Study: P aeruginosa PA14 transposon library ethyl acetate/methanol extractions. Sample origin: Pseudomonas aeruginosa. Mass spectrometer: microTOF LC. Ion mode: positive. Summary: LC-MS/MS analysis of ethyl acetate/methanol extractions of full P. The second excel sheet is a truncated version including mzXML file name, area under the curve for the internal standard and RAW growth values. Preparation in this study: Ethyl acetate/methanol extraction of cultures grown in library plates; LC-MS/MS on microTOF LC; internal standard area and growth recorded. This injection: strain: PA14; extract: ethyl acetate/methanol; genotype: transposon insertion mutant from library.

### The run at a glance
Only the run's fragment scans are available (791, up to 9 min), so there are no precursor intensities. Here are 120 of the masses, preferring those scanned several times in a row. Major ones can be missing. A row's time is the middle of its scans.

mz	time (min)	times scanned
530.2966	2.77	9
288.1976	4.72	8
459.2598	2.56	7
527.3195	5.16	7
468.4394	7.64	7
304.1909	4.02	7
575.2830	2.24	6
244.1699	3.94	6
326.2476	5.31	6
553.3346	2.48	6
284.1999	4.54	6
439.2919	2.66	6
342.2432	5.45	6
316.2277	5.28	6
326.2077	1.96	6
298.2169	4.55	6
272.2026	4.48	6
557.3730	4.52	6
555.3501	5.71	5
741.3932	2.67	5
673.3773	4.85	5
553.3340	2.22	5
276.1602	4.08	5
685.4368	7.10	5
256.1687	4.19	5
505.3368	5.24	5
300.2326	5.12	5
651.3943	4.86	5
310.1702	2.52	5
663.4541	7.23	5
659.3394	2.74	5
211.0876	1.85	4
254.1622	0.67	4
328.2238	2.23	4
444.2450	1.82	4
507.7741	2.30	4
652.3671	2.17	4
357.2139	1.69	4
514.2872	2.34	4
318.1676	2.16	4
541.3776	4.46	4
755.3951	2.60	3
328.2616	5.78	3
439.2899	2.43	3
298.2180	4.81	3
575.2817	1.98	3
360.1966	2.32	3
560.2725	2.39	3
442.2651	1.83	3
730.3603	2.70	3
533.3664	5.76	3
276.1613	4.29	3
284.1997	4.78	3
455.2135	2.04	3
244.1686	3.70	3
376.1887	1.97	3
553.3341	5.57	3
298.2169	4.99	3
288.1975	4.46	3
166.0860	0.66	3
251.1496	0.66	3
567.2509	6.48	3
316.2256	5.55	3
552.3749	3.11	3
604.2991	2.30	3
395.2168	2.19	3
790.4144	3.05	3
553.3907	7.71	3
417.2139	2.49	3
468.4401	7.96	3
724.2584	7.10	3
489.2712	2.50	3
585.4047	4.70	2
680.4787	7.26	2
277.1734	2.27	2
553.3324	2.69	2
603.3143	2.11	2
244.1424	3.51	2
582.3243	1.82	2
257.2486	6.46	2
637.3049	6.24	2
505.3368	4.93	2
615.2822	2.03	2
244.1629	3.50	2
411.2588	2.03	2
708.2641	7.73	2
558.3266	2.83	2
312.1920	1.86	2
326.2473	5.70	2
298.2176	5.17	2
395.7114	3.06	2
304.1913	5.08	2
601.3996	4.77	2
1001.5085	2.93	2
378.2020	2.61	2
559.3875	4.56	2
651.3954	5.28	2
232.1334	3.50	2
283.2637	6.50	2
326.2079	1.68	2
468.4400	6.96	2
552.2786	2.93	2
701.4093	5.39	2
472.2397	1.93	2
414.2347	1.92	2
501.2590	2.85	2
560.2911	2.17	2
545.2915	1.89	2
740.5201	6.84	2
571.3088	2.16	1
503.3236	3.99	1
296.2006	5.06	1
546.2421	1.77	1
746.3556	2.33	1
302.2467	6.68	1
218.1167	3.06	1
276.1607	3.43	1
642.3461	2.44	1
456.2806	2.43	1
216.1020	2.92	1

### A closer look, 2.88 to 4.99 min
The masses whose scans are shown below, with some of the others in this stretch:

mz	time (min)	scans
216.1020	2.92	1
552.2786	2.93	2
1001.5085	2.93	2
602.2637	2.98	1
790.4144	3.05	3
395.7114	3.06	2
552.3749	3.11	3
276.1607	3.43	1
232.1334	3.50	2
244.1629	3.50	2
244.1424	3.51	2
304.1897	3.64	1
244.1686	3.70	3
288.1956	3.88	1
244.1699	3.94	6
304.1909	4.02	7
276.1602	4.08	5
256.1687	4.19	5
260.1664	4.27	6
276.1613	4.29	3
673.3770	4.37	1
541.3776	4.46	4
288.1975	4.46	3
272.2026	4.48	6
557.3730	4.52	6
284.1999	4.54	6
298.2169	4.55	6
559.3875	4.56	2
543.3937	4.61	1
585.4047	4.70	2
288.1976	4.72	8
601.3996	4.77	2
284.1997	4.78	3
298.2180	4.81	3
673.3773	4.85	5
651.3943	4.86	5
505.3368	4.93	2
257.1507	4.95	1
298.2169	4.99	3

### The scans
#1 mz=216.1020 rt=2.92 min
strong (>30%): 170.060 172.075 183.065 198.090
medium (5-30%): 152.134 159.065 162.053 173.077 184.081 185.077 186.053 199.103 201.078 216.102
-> Losses from the precursor: H2O to 198.090, C2H6O to 170.060. Ion C13H14NO2+, likely [M+H]+ of C13H13NO2; structure open. Estimated probability 0.78.
Structure candidates for C13H13NO2 [M+H]+, most likely first:
  O=c1c(CO)cc2cccc3c2n1CCC3: 8%
  Bruceolline J, CC1(C)c2[nH]c3ccccc3c2C(=O)C1O: 4%
  not listed: 88%

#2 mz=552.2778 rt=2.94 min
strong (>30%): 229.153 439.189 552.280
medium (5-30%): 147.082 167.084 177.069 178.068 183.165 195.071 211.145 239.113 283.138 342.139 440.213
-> Ion formula probably C27H39N5NaO6+. Another ion of the same compound would help confirm this. Estimated probability 0.63.

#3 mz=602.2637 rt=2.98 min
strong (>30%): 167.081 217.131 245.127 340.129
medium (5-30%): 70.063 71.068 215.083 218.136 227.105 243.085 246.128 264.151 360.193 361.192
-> Ion C29H40N5O7S+, likely [M+H]+ of C29H39N5O7S; structure open. A better scan would help confirm this. Estimated probability 0.86.
Structure candidates for C29H39N5O7S [M+H]+, most likely first:
  CSCCC(NC(=O)C1CCC(=O)N1)C(=O)N1CCCC1C(=O)NC(Cc1ccccc1)C(=O)N1CCCC1C(=O)O (in silico): 18%
  not listed: 82%

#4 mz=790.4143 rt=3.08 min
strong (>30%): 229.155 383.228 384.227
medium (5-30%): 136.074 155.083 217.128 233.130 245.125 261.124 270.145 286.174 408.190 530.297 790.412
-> Fragments: 261.124 C14H17N2O3+, 229.155 C11H21N2O3+, 155.083 C7H11N2O2+. Tentatively CCC(C)C(NC(=O)C1CCCN1C(=O)CNC(=O)C1CCCN1C(=O)C(Cc1ccccc1)NC(=O)C1CCCN1C(=O)C(N)Cc1ccc(O)cc1)C(=O)O or a related isomer (C41H55N7O9, [M+H]+). Estimated probability 0.69.

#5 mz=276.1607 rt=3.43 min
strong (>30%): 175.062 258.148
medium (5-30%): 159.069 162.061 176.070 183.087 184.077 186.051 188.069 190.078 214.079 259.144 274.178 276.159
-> Losses from the precursor: H2O to 258.148. Ion formula probably C16H22NO3+. Estimated probability 0.60.

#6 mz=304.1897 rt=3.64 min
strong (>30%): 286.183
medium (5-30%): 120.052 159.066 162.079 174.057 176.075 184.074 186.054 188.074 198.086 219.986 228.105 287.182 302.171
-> Ion formula probably C18H26NO3+. A better scan would help confirm this. Some main peaks are unassigned, so the spectrum may be mixed.

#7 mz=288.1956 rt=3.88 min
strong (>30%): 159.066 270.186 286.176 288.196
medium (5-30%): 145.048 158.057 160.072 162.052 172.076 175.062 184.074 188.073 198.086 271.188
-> Losses from the precursor: H2O to 270.186. Ion formula probably C18H26NO2+. A better scan would help confirm this. Estimated probability 0.77.

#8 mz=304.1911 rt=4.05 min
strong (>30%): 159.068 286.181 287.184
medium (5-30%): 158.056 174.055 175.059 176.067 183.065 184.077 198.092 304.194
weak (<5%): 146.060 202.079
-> Losses from the precursor: H2O to 286.181. Ion formula probably C18H26NO3+. A better scan would help confirm this. Estimated probability 0.60.

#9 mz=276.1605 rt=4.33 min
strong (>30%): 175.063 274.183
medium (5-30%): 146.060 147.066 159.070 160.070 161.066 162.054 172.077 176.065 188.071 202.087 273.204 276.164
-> Ion formula probably C16H22NO3+. A better scan would help confirm this.

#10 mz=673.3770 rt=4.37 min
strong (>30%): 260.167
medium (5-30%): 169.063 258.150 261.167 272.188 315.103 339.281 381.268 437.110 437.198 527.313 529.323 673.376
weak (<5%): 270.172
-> Composition C32H58NaO13+; not identified further. A better scan would help confirm this. Some main peaks are unassigned, so the spectrum may be mixed.

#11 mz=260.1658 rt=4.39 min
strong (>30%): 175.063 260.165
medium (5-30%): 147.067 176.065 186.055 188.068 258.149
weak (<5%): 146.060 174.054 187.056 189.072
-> Assigned product ions: 174.054 C10H8NO2+, 146.060 C9H8NO+. Ion C16H22NO2+, likely [M+H]+ of C16H21NO2; structure open. Estimated probability 0.78.
Structure candidates for C16H21NO2 [M+H]+, most likely first:
  2-heptyl-3-hydroxy-4(1H)-Quinolone, CCCCCCCc1nc2ccccc2c(O)c1O: 39%
  not listed: 61%

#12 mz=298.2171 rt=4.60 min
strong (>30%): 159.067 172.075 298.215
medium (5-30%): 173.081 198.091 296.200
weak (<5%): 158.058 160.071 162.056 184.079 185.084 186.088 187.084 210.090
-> Ion C20H28NO+, likely [M+H]+ of C20H27NO; structure open. A better scan would help confirm this. Estimated probability 0.76.
Structure candidates for C20H27NO [M+H]+, most likely first:
  2-[(Z)-dec-5-enyl]-1-methylquinolin-4-one, CCCCC=CCCCCc1cc(=O)c2ccccc2n1C: 6%
  2-[(Z)-undec-4-enyl]-1H-quinolin-4-one, CCCCCCC=CCCCc1cc(=O)c2ccccc2[nH]1: 3%
  2-[(Z)-dec-3-enyl]-1-methylquinolin-4-one, CCCCCCC=CCCc1cc(=O)c2ccccc2n1C: 3%
  not listed: 88%

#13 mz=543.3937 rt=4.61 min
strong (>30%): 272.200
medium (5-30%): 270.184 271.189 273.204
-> Assigned ions: 272.200 C18H26NO+, 270.184 C18H24NO+. Ion formula probably C36H51N2O2+. Estimated probability 0.76.

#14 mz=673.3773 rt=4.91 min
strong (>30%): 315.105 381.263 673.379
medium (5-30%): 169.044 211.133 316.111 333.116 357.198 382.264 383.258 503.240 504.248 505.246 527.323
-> Losses from the precursor: C6H10O4 to 527.323. Fragments: 503.240 C22H40NaO11+, 211.133 C12H19O3+. Tentatively Rha-Rha-C10-C10, CCCCCCCC(CC(=O)O)OC(=O)CC(CCCCCCC)OC1OC(C)C(O)C(O)C1OC1OC(C)C(O)C(O)C1O or a related isomer (C32H58O13, [M+Na]+). Estimated probability 0.64. Likely class: Fatty Acyls.

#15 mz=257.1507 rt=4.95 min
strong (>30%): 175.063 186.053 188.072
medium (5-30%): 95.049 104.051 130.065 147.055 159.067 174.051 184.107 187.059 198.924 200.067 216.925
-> Ion formula probably C15H22NaO2+. Another ion of the same compound would help confirm this. Some main peaks are unassigned, so the spectrum may be mixed.

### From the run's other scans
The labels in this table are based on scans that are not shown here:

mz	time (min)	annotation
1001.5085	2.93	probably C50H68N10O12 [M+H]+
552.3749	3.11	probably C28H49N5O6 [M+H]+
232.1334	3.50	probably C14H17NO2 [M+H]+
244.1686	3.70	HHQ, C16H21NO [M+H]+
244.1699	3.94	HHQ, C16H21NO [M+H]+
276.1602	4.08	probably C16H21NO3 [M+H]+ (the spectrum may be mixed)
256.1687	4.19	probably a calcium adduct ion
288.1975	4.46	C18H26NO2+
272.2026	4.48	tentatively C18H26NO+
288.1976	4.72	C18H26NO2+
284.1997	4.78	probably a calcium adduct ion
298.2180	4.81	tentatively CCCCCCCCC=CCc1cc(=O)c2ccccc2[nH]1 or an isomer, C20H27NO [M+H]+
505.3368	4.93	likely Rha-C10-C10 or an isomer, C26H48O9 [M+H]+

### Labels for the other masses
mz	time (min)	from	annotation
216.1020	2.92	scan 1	probably C13H13NO2 [M+H]+
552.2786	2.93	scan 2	tentatively C27H39N5NaO6+
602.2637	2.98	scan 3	probably C29H39N5O7S [M+H]+
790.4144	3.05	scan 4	tentatively CCC(C)C(NC(=O)C1CCCN1C(=O)CNC(=O)C1CCCN1C(=O)C(Cc1ccccc1)NC(=O)C1CCCN1C(=O)C(N)Cc1ccc(O)cc1)C(=O)O or an isomer, C41H55N7O9 [M+H]+
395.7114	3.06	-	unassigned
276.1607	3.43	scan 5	tentatively C16H22NO3+
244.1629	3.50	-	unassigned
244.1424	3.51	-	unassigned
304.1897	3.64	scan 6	tentatively C18H26NO3+ (the spectrum may be mixed)
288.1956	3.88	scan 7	tentatively C18H26NO2+
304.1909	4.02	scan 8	tentatively C18H26NO3+
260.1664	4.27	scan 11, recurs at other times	probably C16H21NO2 [M+H]+ (perhaps background, or a peak's tail)
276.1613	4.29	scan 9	tentatively C16H22NO3+
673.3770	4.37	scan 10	probably C32H58NaO13+ (the spectrum may be mixed)
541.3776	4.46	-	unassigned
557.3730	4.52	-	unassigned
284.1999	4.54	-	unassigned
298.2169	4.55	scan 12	probably C20H27NO [M+H]+
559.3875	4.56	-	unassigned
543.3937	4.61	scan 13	tentatively C36H51N2O2+
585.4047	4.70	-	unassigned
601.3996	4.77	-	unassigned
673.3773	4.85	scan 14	tentatively Rha-Rha-C10-C10 or an isomer, C32H58O13 [M+Na]+
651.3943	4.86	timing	probably [M+H]+ of the molecule that gives 673.3773 (tentatively Rha-Rha-C10-C10 or an isomer)
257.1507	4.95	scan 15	tentatively C15H22NaO2+ (the spectrum may be mixed)
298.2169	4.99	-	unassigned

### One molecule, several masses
- At 4.85 min, 2 masses probably come from one molecule, tentatively Rha-Rha-C10-C10 or an isomer (C32H58O13): 673.3773 [M+Na]+ and 651.3943 [M+H]+.